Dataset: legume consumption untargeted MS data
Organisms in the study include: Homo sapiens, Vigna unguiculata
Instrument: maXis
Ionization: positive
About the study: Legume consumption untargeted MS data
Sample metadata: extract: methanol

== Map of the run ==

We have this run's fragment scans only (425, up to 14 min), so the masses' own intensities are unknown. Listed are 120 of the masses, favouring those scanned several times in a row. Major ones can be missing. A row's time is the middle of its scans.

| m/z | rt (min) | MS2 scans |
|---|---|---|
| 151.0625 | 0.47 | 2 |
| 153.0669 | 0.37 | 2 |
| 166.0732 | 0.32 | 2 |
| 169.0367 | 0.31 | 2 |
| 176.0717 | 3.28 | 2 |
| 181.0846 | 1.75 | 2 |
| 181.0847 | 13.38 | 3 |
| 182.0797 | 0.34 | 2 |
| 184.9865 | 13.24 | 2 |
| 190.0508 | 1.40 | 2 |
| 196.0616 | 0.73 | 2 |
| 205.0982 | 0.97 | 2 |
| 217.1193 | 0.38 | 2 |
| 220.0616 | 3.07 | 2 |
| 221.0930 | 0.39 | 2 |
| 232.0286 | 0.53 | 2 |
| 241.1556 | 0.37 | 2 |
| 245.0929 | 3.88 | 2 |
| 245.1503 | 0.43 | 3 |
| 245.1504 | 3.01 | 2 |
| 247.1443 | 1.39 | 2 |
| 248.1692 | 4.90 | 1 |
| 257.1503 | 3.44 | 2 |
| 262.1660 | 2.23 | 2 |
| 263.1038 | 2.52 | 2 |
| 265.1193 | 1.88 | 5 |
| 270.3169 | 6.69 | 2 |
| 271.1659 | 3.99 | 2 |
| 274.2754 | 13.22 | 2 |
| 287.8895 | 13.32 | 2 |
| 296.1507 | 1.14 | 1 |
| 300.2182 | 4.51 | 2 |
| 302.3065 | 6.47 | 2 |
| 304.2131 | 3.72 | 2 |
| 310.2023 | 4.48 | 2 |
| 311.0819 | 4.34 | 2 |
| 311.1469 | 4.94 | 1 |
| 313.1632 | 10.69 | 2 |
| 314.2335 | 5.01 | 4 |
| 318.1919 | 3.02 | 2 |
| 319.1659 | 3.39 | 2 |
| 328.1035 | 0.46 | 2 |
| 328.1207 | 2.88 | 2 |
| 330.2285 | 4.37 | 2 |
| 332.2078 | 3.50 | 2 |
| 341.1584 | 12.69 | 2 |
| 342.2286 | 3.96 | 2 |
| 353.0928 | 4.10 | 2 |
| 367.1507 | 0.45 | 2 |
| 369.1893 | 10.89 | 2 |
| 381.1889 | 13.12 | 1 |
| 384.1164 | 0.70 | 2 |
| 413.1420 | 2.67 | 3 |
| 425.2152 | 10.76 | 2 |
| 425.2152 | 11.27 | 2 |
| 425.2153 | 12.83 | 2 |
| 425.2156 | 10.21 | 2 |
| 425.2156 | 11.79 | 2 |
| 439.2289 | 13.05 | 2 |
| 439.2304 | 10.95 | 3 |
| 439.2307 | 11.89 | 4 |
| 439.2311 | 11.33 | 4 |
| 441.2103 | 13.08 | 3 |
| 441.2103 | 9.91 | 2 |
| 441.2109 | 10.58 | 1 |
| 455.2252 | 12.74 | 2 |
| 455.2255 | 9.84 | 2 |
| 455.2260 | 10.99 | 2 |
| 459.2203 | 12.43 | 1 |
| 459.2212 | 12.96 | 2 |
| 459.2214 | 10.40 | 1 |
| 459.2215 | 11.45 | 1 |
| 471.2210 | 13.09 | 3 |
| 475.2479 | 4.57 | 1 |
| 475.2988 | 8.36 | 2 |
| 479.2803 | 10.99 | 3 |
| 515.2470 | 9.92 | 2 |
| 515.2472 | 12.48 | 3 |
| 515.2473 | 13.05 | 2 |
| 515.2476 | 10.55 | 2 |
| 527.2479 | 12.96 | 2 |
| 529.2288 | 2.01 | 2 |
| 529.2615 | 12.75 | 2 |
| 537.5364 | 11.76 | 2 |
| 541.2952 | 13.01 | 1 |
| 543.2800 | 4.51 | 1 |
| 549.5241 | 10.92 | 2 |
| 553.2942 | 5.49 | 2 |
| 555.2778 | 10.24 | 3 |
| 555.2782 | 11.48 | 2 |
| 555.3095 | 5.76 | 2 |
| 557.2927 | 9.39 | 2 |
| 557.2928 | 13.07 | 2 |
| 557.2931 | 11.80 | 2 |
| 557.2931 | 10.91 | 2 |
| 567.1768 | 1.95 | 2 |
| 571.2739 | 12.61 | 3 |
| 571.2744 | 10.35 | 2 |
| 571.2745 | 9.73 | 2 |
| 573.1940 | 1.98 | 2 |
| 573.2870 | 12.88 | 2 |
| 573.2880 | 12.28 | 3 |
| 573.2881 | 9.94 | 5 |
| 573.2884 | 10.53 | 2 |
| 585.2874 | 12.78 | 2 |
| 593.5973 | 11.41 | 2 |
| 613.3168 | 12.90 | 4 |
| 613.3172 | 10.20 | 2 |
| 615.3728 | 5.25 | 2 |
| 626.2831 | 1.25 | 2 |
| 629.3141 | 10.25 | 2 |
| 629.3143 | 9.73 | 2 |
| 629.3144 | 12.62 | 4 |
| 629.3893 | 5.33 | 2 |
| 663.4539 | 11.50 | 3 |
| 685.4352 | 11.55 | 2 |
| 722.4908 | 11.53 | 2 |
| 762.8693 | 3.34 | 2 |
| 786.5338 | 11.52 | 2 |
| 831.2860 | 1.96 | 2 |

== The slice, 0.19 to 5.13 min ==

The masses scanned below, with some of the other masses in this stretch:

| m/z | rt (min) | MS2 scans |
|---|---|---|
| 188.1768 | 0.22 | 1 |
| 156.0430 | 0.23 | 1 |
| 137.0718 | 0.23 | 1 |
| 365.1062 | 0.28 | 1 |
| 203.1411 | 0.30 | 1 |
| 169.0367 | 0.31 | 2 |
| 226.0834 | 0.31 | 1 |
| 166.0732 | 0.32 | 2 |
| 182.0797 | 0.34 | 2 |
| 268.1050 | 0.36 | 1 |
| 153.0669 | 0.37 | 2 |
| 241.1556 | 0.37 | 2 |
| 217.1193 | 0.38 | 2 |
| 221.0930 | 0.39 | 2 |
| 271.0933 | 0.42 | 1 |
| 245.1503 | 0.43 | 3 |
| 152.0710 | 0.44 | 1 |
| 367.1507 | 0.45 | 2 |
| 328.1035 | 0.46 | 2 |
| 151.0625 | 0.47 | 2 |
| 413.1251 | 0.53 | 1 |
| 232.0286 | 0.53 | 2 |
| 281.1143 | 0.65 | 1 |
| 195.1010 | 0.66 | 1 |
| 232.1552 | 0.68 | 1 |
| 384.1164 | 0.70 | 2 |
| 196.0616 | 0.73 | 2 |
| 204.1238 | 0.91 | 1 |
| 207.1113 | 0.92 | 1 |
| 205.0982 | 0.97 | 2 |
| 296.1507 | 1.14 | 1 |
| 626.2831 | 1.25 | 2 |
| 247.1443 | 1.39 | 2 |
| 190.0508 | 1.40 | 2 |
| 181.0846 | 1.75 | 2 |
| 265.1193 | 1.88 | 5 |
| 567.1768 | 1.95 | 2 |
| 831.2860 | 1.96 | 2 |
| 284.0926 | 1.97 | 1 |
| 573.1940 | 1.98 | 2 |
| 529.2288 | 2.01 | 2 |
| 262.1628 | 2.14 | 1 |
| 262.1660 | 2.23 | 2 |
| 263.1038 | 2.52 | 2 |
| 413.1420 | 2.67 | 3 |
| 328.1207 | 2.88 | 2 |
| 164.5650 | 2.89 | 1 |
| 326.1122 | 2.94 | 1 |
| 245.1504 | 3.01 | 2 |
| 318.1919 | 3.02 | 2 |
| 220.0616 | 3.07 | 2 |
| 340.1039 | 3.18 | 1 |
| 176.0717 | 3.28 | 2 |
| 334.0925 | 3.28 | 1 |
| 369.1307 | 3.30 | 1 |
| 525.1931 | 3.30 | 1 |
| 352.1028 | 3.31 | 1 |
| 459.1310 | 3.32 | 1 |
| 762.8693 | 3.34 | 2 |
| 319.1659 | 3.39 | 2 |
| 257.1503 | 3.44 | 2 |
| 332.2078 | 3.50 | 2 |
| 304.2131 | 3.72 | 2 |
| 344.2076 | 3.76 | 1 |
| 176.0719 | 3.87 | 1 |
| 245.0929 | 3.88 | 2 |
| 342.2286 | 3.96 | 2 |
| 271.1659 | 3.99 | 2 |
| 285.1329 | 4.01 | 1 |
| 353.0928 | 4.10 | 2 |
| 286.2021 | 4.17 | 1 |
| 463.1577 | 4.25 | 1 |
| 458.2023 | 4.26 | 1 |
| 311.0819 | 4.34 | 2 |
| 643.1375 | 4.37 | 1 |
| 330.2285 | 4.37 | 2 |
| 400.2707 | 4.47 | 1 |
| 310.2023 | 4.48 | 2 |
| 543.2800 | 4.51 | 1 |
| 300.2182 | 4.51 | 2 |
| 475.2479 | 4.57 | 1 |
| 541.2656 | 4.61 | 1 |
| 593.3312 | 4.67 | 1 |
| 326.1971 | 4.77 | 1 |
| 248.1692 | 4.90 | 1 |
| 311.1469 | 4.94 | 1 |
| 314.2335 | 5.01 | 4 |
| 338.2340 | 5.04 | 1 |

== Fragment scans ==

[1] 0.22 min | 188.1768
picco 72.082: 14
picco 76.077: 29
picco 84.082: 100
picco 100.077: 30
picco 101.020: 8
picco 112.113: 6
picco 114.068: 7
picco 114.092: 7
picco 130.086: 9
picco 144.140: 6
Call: Tentatively N1-Acetylspermidine, CC(=O)NCCCNCCCCN or a related isomer (C9H21N3O, [M+H]+). Class: Carboximidic acids and derivatives.
Ranked candidates for C9H21N3O [M+H]+:
N1-Acetylspermidine, CC(=O)NCCCNCCCCN (0.48)
5-amino-N-(4-aminobutyl)pentanamide, NCCCCNC(=O)CCCCN (0.04)
not listed (0.48)
Fragment ions:
144.140: C8H18NO+ loss of CH4N2
114.092: C6H12NO+ loss of C3H10N2
112.113: C7H14N+ loss of C2H8N2O
100.077: C5H10NO+ loss of C4H12N2
84.082: C5H10N+ loss of C4H12N2O
76.077: C3H10NO+ loss of C6H12N2
72.082: C4H10N+ loss of C5H12N2O

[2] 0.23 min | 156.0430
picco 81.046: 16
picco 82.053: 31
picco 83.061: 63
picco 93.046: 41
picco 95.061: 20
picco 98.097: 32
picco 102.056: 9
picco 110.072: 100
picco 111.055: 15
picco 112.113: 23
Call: By mass alone: 81.046 C4H5N2+.

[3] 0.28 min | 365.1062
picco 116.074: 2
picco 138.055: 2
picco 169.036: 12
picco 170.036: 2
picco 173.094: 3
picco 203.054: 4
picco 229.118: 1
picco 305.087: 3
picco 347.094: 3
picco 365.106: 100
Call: Ion formula probably C12H22NaO11+.
Fragment ions:
365.106: C12H22NaO11+ precursor
305.087: C10H18NaO9+ loss of C2H4O2
203.054: C6H12NaO6+ loss of C6H10O5
169.036: C4H9O7+ loss of C8H13NaO4

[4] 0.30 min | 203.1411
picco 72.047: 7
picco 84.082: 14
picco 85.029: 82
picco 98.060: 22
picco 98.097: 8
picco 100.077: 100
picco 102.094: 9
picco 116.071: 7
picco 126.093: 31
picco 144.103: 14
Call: Ion formula probably C9H19N2O3+.
Fragment ions:
144.103: C7H14NO2+ loss of C2H5NO
126.093: C7H12NO+ loss of C2H7NO2
116.071: C5H10NO2+ loss of C4H9NO
100.077: C5H10NO+ loss of C4H9NO2
98.097: C6H12N+ loss of C3H7NO3
98.060: C5H8NO+ loss of C4H11NO2
85.029: C4H5O2+ loss of C5H14N2O
84.082: C5H10N+ loss of C4H9NO3

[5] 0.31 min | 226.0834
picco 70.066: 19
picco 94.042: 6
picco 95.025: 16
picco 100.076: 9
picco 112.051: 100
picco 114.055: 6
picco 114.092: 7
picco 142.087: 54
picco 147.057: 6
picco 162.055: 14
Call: Ion formula probably C9H12N3O4+.
Fragment ions:
147.057: C8H7N2O+ loss of CH5NO3
142.087: C7H12NO2+ loss of C2N2O2
114.092: C6H12NO+ loss of C3N2O3
112.051: C4H6N3O+ loss of C5H6O3
100.076: C5H10NO+ loss of C4H2N2O3
95.025: C4H3N2O+ loss of C5H9NO3
70.066: C4H8N+ loss of C5H4N2O4

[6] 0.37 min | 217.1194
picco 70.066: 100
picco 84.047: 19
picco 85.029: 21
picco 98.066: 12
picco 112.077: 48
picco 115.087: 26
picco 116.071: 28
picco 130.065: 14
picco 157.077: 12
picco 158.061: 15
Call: Tentatively 2,5-Bis(acetylamino)pentanoic acid, CC(=O)NCCCC(NC(C)=O)C(=O)O or a related isomer (C9H16N2O4, [M+H]+). Class: Carboxylic acids and derivatives.
Ranked candidates for C9H16N2O4 [M+H]+:
2,5-Bis(acetylamino)pentanoic acid, CC(=O)NCCCC(NC(C)=O)C(=O)O (0.46)
not listed (0.54)
Fragment ions:
116.071: C5H10NO2+ loss of C4H7NO2
115.087: C5H11N2O+ loss of C4H6O3
112.077: C6H10NO+ loss of C3H7NO3
85.029: C4H5O2+ loss of C5H12N2O2
70.066: C4H8N+ loss of C5H9NO4

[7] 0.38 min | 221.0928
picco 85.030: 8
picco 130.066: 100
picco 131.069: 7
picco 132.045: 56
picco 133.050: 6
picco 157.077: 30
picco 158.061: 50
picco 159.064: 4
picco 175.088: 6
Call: Ion C11H13N2O3+, likely [M+H]+ of C11H12N2O3; structure open.
Ranked candidates for C11H12N2O3 [M+H]+:
Oxindolylalanine, NC(CC1C(=O)Nc2ccccc21)C(=O)O (0.39)
2-amino-3-(3-hydroxyindol-3-yl)propanoic acid, NC(CC1(O)C=Nc2ccccc21)C(=O)O (0.05)
2-(3-amino-2-oxo-3,4-dihydro-1H-quinolin-4-yl)acetic acid, NC1C(=O)Nc2ccccc2C1CC(=O)O (0.04)
NC1CC2(O)C(O)c3ccccc3N2C1=O (in silico) (0.03)
not listed (0.49)
Fragment ions:
175.088: C10H11N2O+ loss of CH2O2
158.061: C10H8NO+ loss of CH5NO2
157.077: C10H9N2+ loss of CH2O2 + H2O
132.045: C8H6NO+ loss of C3H7NO2
130.066: C9H8N+ loss of C2H5NO3
85.030: C4H5O2+ loss of C7H8N2O

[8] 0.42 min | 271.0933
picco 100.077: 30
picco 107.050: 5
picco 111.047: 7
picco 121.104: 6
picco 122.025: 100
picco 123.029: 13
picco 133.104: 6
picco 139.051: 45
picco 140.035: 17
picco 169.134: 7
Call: Ion C11H15N2O6+, likely [M+H]+ of C11H14N2O6; structure open.
Ranked candidates for C11H14N2O6 [M+H]+:
NC(=O)c1cccn(C2OC(CO)C(O)C2O)c1=O (0.25)
1 Beta-ribofuranosylpyridin-4-one 3-carboxamide, NC(=O)c1cn(C2OC(CO)C(O)C2O)ccc1=O (0.07)
not listed (0.68)
Fragment ions:
140.035: C6H6NO3+ loss of C5H9NO3
139.051: C6H7N2O2+ loss of C5H8O4
122.025: C6H4NO2+ loss of C5H11NO4
107.050: C7H7O+ loss of C4H8N2O5
100.077: C5H10NO+ loss of C6H5NO5

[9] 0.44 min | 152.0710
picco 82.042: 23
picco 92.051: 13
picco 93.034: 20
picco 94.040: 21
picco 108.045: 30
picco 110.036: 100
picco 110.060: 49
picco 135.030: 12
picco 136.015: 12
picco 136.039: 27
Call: Ion C8H10NO2+, likely [M+H]+ of C8H9NO2; structure open.
Ranked candidates for C8H9NO2 [M+H]+:
Acetaminophen, CC(=O)Nc1ccc(O)cc1 (0.25)
not listed (0.75)
Fragment ions:
136.039: C7H6NO2+ loss of CH4
110.060: C6H8NO+ loss of C2H2O
108.045: C6H6NO+ loss of C2H4O
93.034: C6H5O+ loss of C2H5NO
92.051: C6H6N+ loss of C2H4O2

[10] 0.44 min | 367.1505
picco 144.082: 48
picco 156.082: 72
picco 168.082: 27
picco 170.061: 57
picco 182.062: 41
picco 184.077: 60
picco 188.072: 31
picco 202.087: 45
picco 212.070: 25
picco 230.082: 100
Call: Level 3: C17H22N2O7 | [M+H]+ | 1-beta-D-Glucopyranosyl-L-tryptophan or isomer | OC1C(CO)OC(n2cc(CC(N)C(=O)O)c3ccccc32)C(O)C1O. (Nucleosides, nucleotides, and analogues / Nucleoside and nucleotide analogues).
Fragment ions:
230.082: C13H12NO3+ loss of C4H11NO4
202.087: C12H12NO2+ loss of C5H11NO5
188.072: C11H10NO2+ loss of C6H13NO5
184.077: C12H10NO+ loss of C5H13NO6
182.062: C12H8NO+
170.061: C11H8NO+ loss of C6H15NO6
168.082: C12H10N+ loss of C5H13NO7
156.082: C11H10N+
144.082: C10H10N+

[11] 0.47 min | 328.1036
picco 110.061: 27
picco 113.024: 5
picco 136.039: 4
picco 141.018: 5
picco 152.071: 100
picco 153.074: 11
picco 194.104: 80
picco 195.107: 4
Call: Likely Acetaminophen glucuronide, CC(=O)Nc1ccc(OC2OC(C(=O)O)C(O)C(O)C2O)cc1 or a close isomer (C14H17NO8, [M+H]+). Class: Organooxygen compounds.
Fragment ions:
152.071: C8H10NO2+ loss of C6H8O6
141.018: C6H5O4+ loss of C8H13NO4
136.039: C7H6NO2+ loss of C7H12O6
113.024: C5H5O3+
110.061: C6H8NO+

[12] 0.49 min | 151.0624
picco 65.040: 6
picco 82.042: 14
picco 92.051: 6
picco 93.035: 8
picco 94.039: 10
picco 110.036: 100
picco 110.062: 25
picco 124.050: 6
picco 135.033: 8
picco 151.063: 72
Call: The ion is C6H7N4O+. Class: Imidazopyrimidines.
Fragment ions:
151.063: C6H7N4O+ precursor
110.036: C4H4N3O+ loss of C2H3N
94.039: C4H4N3+ loss of C2H3NO

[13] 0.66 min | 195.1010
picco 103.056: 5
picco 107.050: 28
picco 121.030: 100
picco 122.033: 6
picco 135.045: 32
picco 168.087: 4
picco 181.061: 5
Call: Ion C11H15O3+, likely [M+H]+ of C11H14O3; structure open.
Ranked candidates for C11H14O3 [M+H]+:
Isobutyl salicylate, CC(C)COC(=O)c1ccccc1O (0.14)
Butyl salicylate, CCCCOC(=O)c1ccccc1O (0.05)
not listed (0.81)
Fragment ions:
135.045: C8H7O2+ loss of C3H8O
121.030: C7H5O2+ loss of C4H10O
107.050: C7H7O+ loss of C4H8O2
103.056: C8H7+ loss of C3H8O3

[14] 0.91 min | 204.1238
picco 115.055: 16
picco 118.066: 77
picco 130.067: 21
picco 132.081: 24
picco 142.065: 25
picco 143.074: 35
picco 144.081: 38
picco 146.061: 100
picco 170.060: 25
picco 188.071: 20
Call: Ion formula probably C9H18NO4+. This spectrum alone may not be enough to confirm it. Some main peaks are unassigned, so the spectrum may be mixed.

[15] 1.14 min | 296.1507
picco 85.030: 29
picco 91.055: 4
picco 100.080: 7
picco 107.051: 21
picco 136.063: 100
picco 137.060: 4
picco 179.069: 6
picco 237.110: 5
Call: Tentative formulas, best first: C15H22NO5+, score 0.76. Assuming C15H22NO5+: fragment formulas: 136.063 C4H10NO4+, 107.051 C7H7O+, 91.055 C7H7+, 85.030 C4H5O2+.

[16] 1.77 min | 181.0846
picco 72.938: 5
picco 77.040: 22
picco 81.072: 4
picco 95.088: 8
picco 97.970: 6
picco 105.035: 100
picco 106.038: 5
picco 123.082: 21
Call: By mass alone: 95.088 C7H11+.

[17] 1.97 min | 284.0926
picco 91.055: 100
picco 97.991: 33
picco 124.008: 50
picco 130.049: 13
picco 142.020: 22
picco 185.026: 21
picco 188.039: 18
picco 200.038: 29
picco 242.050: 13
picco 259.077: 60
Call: By mass alone: 91.055 C7H7+. Possible markers: 91.055 (benzyl or tropylium).

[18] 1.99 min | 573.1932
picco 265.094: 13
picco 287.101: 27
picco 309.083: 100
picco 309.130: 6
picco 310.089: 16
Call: Tentative formulas, best first: C24H33N2O14+, score 0.21.

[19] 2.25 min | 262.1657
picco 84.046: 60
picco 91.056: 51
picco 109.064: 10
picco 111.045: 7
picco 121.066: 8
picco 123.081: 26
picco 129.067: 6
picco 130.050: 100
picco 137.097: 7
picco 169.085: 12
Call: Ion formula probably C12H24NO5+. This spectrum alone may not be enough to confirm it.
Fragment ions:
137.097: C9H13O+
121.066: C8H9O+
111.045: C6H7O2+
109.064: C7H9O+
91.056: C7H7+

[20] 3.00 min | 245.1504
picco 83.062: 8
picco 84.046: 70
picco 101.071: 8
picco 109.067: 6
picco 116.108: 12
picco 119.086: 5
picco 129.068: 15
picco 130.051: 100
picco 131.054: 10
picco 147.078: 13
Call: Likely hexanoylglutamine, CCCCCC(=O)NC(CCC(N)=O)C(=O)O (C11H20N2O4, [M+H]+). Class: Carboxylic acids and derivatives.
Ranked candidates for C11H20N2O4 [M+H]+:
hexanoylglutamine, CCCCCC(=O)NC(CCC(N)=O)C(=O)O (0.77)
not listed (0.23)
Fragment ions:
147.078: C5H11N2O3+ (piece *NC(CCC(N)=O)C(=O)O)
130.051: C5H8NO3+ (piece *C(CCC(N)=O)C(=O)O)
129.068: C5H9N2O2+ loss of C6H12O2
119.086: C9H11+
116.108: C6H14NO+ (piece *NC(=O)CCCCC)
109.067: C7H9O+ loss of C4H12N2O3
101.071: C4H9N2O+ loss of C7H12O3
84.046: C4H6NO+ loss of C7H15NO3
83.062: C4H7N2+ loss of C7H14O4

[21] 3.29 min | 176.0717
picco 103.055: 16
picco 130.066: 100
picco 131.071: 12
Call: Likely Indole-3-acetic acid, O=C(O)Cc1c[nH]c2ccccc12 (C10H9NO2, [M+H]+).
Ranked candidates for C10H9NO2 [M+H]+:
Indole-3-acetic acid, O=C(O)Cc1c[nH]c2ccccc12 (0.75)
not listed (0.25)
Fragment ions:
130.066: C9H8N+ indolylmethyl (quinolinium)
103.055: C8H7+ loss of C2H3NO2

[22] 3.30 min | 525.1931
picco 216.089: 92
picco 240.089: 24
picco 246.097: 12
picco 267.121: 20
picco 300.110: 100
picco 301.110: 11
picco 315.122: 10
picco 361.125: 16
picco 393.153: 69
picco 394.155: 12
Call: [M+H]+ of C21H28N6O10; best candidate, uncertain: COC(=O)NC(C(=O)OC)C(O)Cc1c(C)nc2n(C)c3c(ncn3C3OC(CO)C(O)C3O)c(=O)n12.
Ranked candidates for C21H28N6O10 [M+H]+:
COC(=O)NC(C(=O)OC)C(O)Cc1c(C)nc2n(C)c3c(ncn3C3OC(CO)C(O)C3O)c(=O)n12 (0.57)
not listed (0.43)
Fragment ions:
361.125: C14H21N2O9+ loss of C7H8N4O

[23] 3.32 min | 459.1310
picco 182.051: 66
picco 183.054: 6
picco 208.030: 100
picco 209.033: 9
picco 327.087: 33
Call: Likely CSc1nc(NC(=O)NC(C(=O)O)C(C)O)c2ncn(C3OC(CO)C(O)C3O)c2n1 (C16H22N6O8S, [M+H]+). Class: Purine nucleosides.
Ranked candidates for C16H22N6O8S [M+H]+:
CSc1nc(NC(=O)NC(C(=O)O)C(C)O)c2ncn(C3OC(CO)C(O)C3O)c2n1 (0.74)
not listed (0.26)

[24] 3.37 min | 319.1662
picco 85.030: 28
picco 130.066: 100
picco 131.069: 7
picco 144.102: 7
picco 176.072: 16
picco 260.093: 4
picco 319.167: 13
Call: [M+H]+ of C17H22N2O4; best candidate, uncertain: C[N+](C)(C)CC(CC(=O)[O-])OC(=O)Cc1c[nH]c2ccccc12.
Ranked candidates for C17H22N2O4 [M+H]+:
C[N+](C)(C)CC(CC(=O)[O-])OC(=O)Cc1c[nH]c2ccccc12 (0.64)
not listed (0.36)
Fragment ions:
319.167: C17H23N2O4+ precursor
260.093: C14H14NO4+ loss of C3H9N
176.072: C10H10NO2+ loss of C7H13NO2
144.102: C7H14NO2+ loss of C10H9NO2
130.066: C9H8N+ loss of C8H15NO4
85.030: C4H5O2+

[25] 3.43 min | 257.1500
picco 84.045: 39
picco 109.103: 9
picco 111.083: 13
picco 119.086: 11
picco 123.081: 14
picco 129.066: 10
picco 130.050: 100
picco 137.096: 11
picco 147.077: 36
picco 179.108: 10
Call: The ion is C12H21N2O4+. Class: Carboxylic acids and derivatives.
Ranked candidates for C12H20N2O4 [M+H]+:
N(2)-[(2E)-3-methylhex-2-enoyl]-glutamine, CCCC(C)=CC(=O)NC(CCC(N)=O)C(=O)O (0.17)
5-amino-2-(hept-2-enoylamino)-5-oxopentanoic acid, CCCCC=CC(=O)NC(CCC(N)=O)C(=O)O (in silico) (0.06)
not listed (0.77)
Fragment ions:
179.108: C11H15O2+ loss of CH6N2O2
147.077: C5H11N2O3+ loss of C7H10O
130.050: C5H8NO3+ loss of C7H13NO
129.066: C5H9N2O2+ loss of C7H12O2
119.086: C9H11+ loss of C3H10N2O4
111.083: C7H11O+ loss of C5H10N2O3
109.103: C8H13+ loss of C4H8N2O4
84.045: C4H6NO+ loss of C8H15NO3

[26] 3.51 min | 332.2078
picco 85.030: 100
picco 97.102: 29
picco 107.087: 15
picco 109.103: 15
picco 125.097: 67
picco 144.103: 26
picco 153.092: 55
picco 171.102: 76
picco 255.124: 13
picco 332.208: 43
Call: Level 3: CAR 9:1;O2 | C16H29NO6 | [M+H]+. Only the carbons, unsaturation and extra oxygens of the chain are known.
Fragment ions:
332.208: C16H30NO6+ precursor
171.102: C9H15O3+ loss of C7H15NO3
153.092: C9H13O2+ loss of C7H17NO4
144.103: C7H14NO2+ loss of C9H16O4
125.097: C8H13O+
109.103: C8H13+
107.087: C8H11+
97.102: C7H13+
85.030: C4H5O2+

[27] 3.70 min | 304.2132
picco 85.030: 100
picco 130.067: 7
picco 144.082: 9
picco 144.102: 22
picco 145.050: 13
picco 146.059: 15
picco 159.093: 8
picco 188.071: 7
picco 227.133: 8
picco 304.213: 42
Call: [M+H]+ of CAR 8:0;O, C15H29NO5 (rule-based lipid annotation).
Fragment ions:
304.213: C15H30NO5+ precursor
145.050: C6H9O4+ loss of C9H21NO
144.102: C7H14NO2+ loss of C8H16O3
144.082: C10H10N+
130.067: C9H8N+
85.030: C4H5O2+

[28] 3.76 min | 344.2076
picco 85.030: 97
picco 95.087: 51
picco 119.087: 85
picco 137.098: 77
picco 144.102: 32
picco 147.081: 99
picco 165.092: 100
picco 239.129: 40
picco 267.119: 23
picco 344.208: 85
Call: CAR 10:2;O2, C17H29NO6, [M+H]+; acylcarnitine by its class-specific fragments.
Fragment ions:
344.208: C17H30NO6+ precursor
239.129: C13H19O4+ loss of C4H11NO2
165.092: C10H13O2+ loss of C7H17NO4
147.081: C10H11O+
144.102: C7H14NO2+
137.098: C9H13O+
119.087: C9H11+
95.087: C7H11+
85.030: C4H5O2+

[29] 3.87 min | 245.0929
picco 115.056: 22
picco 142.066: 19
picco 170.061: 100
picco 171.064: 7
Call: Ion C13H13N2O3+, likely [M+H]+ of C13H12N2O3; structure open. Class: Carboxylic acids and derivatives.
Fragment ions:
170.061: C11H8NO+ loss of C2H5NO2
142.066: C10H8N+ loss of C3H5NO3
115.056: C9H7+ loss of C4H6N2O3

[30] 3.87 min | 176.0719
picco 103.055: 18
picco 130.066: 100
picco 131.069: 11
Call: Ion C10H10NO2+, likely [M+H]+ of C10H9NO2; structure open.
Ranked candidates for C10H9NO2 [M+H]+:
Indole-3-acetic acid, O=C(O)Cc1c[nH]c2ccccc12 (0.35)
not listed (0.65)
Fragment ions:
130.066: C9H8N+ loss of CH2O2
103.055: C8H7+ loss of C2H3NO2

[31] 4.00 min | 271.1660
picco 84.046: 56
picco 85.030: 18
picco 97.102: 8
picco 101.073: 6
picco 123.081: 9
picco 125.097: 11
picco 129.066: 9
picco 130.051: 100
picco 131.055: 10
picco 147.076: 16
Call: Ion C13H23N2O4+, likely [M+H]+ of C13H22N2O4; structure open. Class: Carboxylic acids and derivatives.
Fragment ions:
147.076: C5H11N2O3+ loss of C8H12O
130.051: C5H8NO3+ loss of C8H15NO
129.066: C5H9N2O2+ loss of C8H14O2
125.097: C8H13O+ loss of C5H10N2O3
97.102: C7H13+ loss of C6H10N2O4
85.030: C4H5O2+ loss of C9H18N2O2
84.046: C4H6NO+ loss of C9H17NO3

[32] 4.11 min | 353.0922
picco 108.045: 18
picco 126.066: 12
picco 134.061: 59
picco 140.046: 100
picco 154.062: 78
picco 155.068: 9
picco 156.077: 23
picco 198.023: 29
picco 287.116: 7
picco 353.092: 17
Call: [M+H]+ of C14H16N4O5S. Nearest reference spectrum N4-Acetylsulfadimethoxine, COc1cc(OC)nc(NS(=O)(=O)c2ccc(NC(C)=O)cc2)n1; the fit is partial, so an isomer is as likely.
Fragment ions:
353.092: C14H17N4O5S+ precursor
287.116: C14H15N4O3+ loss of H2O2S
198.023: C8H8NO3S+ loss of C6H9N3O2
156.077: C6H10N3O2+ loss of C8H7NO3S
154.062: C6H8N3O2+ loss of C8H9NO3S
140.046: C5H6N3O2+
134.061: C8H8NO+
126.066: C5H8N3O+
108.045: C6H6NO+

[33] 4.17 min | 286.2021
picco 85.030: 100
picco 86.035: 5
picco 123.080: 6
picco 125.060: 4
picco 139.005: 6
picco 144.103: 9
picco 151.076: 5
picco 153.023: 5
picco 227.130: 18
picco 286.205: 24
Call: [M+H]+ of CAR 8:1, C15H27NO4 (rule-based lipid annotation).
Fragment ions:
286.205: C15H28NO4+ precursor
227.130: C12H19O4+ loss of C3H9N
151.076: C9H11O2+
144.103: C7H14NO2+ loss of C8H14O2
125.060: C7H9O2+ loss of C8H19NO2
85.030: C4H5O2+

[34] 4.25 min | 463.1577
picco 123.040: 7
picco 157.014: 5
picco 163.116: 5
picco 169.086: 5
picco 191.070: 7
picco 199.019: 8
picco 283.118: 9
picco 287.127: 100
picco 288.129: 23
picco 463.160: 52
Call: Ion C21H28NaO10+, likely [M+Na]+ of C21H28O10; structure open.
Ranked candidates for C21H28O10 [M+Na]+:
gamma-CEHC glucuronide, Cc1c(OC2OC(C(=O)O)C(O)C(O)C2O)cc2c(c1C)OC(C)(CCC(=O)O)CC2 (0.44)
not listed (0.56)
Fragment ions:
463.160: C21H28NaO10+ precursor
287.127: C15H20NaO4+ loss of C6H8O6
157.014: C6H5O5+

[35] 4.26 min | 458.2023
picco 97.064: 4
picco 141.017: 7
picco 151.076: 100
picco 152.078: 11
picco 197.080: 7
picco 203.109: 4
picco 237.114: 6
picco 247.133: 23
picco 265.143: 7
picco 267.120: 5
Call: Comes out with scan 34, and the two masses fit one molecule, C21H28O10, as [M+Na]+ there and [M+NH4]+ here. So this ion is probably C21H32NO10+.
Ranked candidates for C21H28O10 [M+NH4]+:
gamma-CEHC glucuronide, Cc1c(OC2OC(C(=O)O)C(O)C(O)C2O)cc2c(c1C)OC(C)(CCC(=O)O)CC2 (0.45)
not listed (0.55)
Fragment ions:
265.143: C15H21O4+ loss of C6H11NO6
247.133: C15H19O3+
203.109: C13H15O2+
151.076: C9H11O2+

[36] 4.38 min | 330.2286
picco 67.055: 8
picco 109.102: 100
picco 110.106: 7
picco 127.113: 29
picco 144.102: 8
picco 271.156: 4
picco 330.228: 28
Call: The ion is C17H32NO5+.
Fragment ions:
330.228: C17H32NO5+ precursor
271.156: C14H23O5+ loss of C3H9N
144.102: C7H14NO2+ loss of C10H18O3
127.113: C8H15O+
109.102: C8H13+
67.055: C5H7+

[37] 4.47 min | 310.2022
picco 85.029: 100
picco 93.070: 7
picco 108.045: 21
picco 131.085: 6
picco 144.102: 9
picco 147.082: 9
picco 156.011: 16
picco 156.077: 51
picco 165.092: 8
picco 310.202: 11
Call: Level 3: CAR 10:3 | C17H27NO4 | [M+H]+. The chain is known only by its carbons and double bonds.
Fragment ions:
310.202: C17H28NO4+ precursor
165.092: C10H13O2+ loss of C7H15NO2
147.082: C10H11O+ loss of C7H17NO3
144.102: C7H14NO2+ loss of C10H14O2
131.085: C10H11+ loss of C7H17NO4
108.045: C6H6NO+
93.070: C7H9+
85.029: C4H5O2+

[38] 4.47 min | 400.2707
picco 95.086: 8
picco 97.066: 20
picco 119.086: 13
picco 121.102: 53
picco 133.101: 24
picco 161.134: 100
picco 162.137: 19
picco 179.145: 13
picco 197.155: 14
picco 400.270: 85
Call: The ion is C21H38NO6+.
Fragment ions:
400.270: C21H38NO6+ precursor
197.155: C12H21O2+
179.145: C12H19O+
161.134: C12H17+
133.101: C10H13+
121.102: C9H13+
119.086: C9H11+
97.066: C6H9O+
95.086: C7H11+

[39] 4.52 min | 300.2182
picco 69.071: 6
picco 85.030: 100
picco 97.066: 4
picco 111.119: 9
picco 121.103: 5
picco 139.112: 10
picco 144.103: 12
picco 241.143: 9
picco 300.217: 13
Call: Lipid: CAR 9:1 (C16H29NO4, [M+H]+). The chain is known only by its carbons and double bonds.
Fragment ions:
300.217: C16H30NO4+ precursor
144.103: C7H14NO2+ loss of C9H16O2
139.112: C9H15O+ loss of C7H15NO3
121.103: C9H13+ loss of C7H17NO4
111.119: C8H15+ loss of C8H15NO4
97.066: C6H9O+
85.030: C4H5O2+
69.071: C5H9+

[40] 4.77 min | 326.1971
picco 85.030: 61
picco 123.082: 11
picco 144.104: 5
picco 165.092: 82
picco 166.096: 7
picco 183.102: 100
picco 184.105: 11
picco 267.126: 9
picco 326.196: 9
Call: [M+H]+ of CAR 10:3;O, C17H27NO5 (rule-based lipid annotation).
Fragment ions:
326.196: C17H28NO5+ precursor
267.126: C14H19O5+ loss of C3H9N
183.102: C10H15O3+ loss of C7H13NO2
165.092: C10H13O2+ loss of C7H15NO3
144.104: C7H14NO2+ loss of C10H14O3
85.030: C4H5O2+

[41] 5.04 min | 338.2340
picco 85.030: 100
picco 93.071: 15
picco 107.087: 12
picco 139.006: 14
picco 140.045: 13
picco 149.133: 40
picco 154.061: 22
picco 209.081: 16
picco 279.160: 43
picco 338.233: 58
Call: [M+H]+ of CAR 12:3, C19H31NO4 (rule-based lipid annotation).
Fragment ions:
338.233: C19H32NO4+ precursor
279.160: C16H23O4+ loss of C3H9N
149.133: C11H17+ loss of C8H15NO4
107.087: C8H11+
93.071: C7H9+
85.030: C4H5O2+

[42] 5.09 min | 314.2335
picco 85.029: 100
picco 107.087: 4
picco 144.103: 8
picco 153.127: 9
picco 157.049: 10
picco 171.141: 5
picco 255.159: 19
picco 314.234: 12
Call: CAR 10:1, C17H31NO4, [M+H]+; acylcarnitine by its class-specific fragments.
Fragment ions:
314.234: C17H32NO4+ precursor
171.141: C10H19O2+ loss of C7H13NO2
157.049: C7H9O4+ loss of C10H23N
144.103: C7H14NO2+ loss of C10H18O2
107.087: C8H11+
85.029: C4H5O2+

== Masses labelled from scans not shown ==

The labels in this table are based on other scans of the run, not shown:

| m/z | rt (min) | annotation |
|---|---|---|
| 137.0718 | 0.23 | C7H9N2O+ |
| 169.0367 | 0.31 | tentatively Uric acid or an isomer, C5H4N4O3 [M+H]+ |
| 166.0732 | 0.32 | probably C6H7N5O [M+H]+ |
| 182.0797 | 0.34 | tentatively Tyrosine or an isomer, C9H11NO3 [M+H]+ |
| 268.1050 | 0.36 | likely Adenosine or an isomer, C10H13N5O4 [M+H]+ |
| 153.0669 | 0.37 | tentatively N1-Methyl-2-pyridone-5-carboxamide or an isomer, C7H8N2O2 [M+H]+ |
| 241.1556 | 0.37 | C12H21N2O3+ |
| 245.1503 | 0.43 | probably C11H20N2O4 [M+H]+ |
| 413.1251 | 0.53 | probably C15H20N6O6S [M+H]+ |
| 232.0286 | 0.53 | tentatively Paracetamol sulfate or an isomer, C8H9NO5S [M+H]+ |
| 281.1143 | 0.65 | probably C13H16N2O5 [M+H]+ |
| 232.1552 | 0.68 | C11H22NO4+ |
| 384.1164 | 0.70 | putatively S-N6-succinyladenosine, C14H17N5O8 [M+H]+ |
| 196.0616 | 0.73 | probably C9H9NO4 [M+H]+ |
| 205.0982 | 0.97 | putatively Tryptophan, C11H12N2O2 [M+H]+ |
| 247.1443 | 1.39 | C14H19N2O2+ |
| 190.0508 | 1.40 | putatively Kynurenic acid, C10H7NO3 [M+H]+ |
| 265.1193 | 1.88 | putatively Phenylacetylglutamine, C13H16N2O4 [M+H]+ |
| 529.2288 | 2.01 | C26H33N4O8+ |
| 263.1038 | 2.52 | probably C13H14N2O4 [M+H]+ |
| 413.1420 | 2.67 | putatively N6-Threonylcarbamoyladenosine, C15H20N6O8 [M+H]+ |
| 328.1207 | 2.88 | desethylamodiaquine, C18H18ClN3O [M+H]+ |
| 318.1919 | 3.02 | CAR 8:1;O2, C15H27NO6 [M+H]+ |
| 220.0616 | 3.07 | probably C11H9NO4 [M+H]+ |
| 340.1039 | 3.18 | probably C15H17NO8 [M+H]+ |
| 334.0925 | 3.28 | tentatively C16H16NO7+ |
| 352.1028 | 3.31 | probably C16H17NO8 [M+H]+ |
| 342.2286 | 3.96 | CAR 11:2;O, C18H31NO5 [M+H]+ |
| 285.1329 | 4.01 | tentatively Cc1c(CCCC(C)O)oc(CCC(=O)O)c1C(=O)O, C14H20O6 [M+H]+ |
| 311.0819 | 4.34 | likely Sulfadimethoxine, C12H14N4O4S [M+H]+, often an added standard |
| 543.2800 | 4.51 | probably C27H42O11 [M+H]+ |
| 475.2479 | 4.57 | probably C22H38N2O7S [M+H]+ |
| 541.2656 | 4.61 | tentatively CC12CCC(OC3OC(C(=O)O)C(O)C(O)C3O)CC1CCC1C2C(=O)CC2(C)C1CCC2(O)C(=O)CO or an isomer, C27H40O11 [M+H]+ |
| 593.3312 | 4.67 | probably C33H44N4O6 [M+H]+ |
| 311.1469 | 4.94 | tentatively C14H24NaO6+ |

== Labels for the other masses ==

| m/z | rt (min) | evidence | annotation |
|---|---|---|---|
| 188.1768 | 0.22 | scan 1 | tentatively N1-Acetylspermidine or an isomer, C9H21N3O [M+H]+ |
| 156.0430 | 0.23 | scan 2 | unassigned |
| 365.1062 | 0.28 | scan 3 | tentatively C12H22NaO11+ |
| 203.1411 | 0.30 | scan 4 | tentatively C9H19N2O3+ |
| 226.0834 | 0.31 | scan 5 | tentatively C9H12N3O4+ |
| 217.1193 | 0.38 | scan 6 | tentatively 2,5-Bis(acetylamino)pentanoic acid or an isomer, C9H16N2O4 [M+H]+ |
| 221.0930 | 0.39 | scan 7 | probably C11H12N2O3 [M+H]+ |
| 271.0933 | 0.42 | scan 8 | probably C11H14N2O6 [M+H]+ |
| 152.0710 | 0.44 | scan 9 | probably C8H9NO2 [M+H]+ |
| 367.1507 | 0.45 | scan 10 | tentatively 1-beta-D-Glucopyranosyl-L-tryptophan or an isomer, C17H22N2O7 [M+H]+ |
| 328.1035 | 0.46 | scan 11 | likely Acetaminophen glucuronide or an isomer, C14H17NO8 [M+H]+ |
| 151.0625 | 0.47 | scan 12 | C6H7N4O+ |
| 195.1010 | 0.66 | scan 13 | probably C11H14O3 [M+H]+ |
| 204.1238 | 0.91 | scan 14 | tentatively C9H18NO4+ (the spectrum may be mixed) |
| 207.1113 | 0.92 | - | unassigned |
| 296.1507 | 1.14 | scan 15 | unassigned |
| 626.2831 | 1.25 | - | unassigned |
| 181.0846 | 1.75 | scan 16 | unassigned |
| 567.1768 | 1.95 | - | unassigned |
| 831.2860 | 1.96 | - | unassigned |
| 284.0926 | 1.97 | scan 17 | unassigned |
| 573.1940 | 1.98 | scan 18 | unassigned |
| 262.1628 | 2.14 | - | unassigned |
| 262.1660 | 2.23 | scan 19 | tentatively C12H24NO5+ |
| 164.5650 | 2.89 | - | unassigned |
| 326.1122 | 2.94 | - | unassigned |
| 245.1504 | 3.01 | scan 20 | likely hexanoylglutamine, C11H20N2O4 [M+H]+ |
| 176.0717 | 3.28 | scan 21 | likely Indole-3-acetic acid, C10H9NO2 [M+H]+ |
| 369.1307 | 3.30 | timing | probably [M+NH4]+ of the molecule that gives 352.1028 (C16H17NO8) |
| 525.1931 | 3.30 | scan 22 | tentatively COC(=O)NC(C(=O)OC)C(O)Cc1c(C)nc2n(C)c3c(ncn3C3OC(CO)C(O)C3O)c(=O)n12, C21H28N6O10 [M+H]+ |
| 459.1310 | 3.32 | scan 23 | likely CSc1nc(NC(=O)NC(C(=O)O)C(C)O)c2ncn(C3OC(CO)C(O)C3O)c2n1, C16H22N6O8S [M+H]+ |
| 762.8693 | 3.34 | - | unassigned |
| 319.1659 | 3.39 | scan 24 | tentatively C[N+](C)(C)CC(CC(=O)[O-])OC(=O)Cc1c[nH]c2ccccc12, C17H22N2O4 [M+H]+ |
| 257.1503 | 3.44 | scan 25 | C12H21N2O4+ |
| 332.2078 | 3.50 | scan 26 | CAR 9:1;O2, C16H29NO6 [M+H]+ |
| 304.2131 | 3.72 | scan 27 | CAR 8:0;O, C15H29NO5 [M+H]+ |
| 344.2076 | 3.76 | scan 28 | CAR 10:2;O2, C17H29NO6 [M+H]+ |
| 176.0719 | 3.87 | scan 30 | probably C10H9NO2 [M+H]+ |
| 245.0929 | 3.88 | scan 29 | probably C13H12N2O3 [M+H]+ |
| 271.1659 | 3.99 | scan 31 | probably C13H22N2O4 [M+H]+ |
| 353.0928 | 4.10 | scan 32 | tentatively N4-Acetylsulfadimethoxine or an isomer, C14H16N4O5S [M+H]+ |
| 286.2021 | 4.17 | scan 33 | CAR 8:1, C15H27NO4 [M+H]+ |
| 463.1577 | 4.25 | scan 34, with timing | probably [M+Na]+ of the molecule that gives 458.2023 (C21H28O10) |
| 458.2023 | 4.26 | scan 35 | probably C21H28O10 [M+NH4]+ |
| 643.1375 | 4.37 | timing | probably [2M+Na]+ of the molecule that gives 311.0819 (likely Sulfadimethoxine), often an added standard |
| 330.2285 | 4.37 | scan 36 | C17H32NO5+ |
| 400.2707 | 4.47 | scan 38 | C21H38NO6+ |
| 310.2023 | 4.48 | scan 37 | CAR 10:3, C17H27NO4 [M+H]+ |
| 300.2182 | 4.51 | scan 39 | CAR 9:1, C16H29NO4 [M+H]+ |
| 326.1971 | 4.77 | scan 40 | CAR 10:3;O, C17H27NO5 [M+H]+ |
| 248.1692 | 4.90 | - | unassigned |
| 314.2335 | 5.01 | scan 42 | CAR 10:1, C17H31NO4 [M+H]+ |
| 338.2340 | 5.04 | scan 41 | CAR 12:3, C19H31NO4 [M+H]+ |

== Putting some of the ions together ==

- At 3.31 min, 2 masses probably come from one molecule, C16H17NO8: 352.1028 [M+H]+ and 369.1307 [M+NH4]+.
- At 4.26 min, 2 masses probably come from one molecule, C21H28O10: 458.2023 [M+NH4]+ and 463.1577 [M+Na]+.
- At 4.34 min, 2 masses probably come from one molecule, likely Sulfadimethoxine (C12H14N4O4S), often an added standard: 311.0819 [M+H]+ and 643.1375 [2M+Na]+.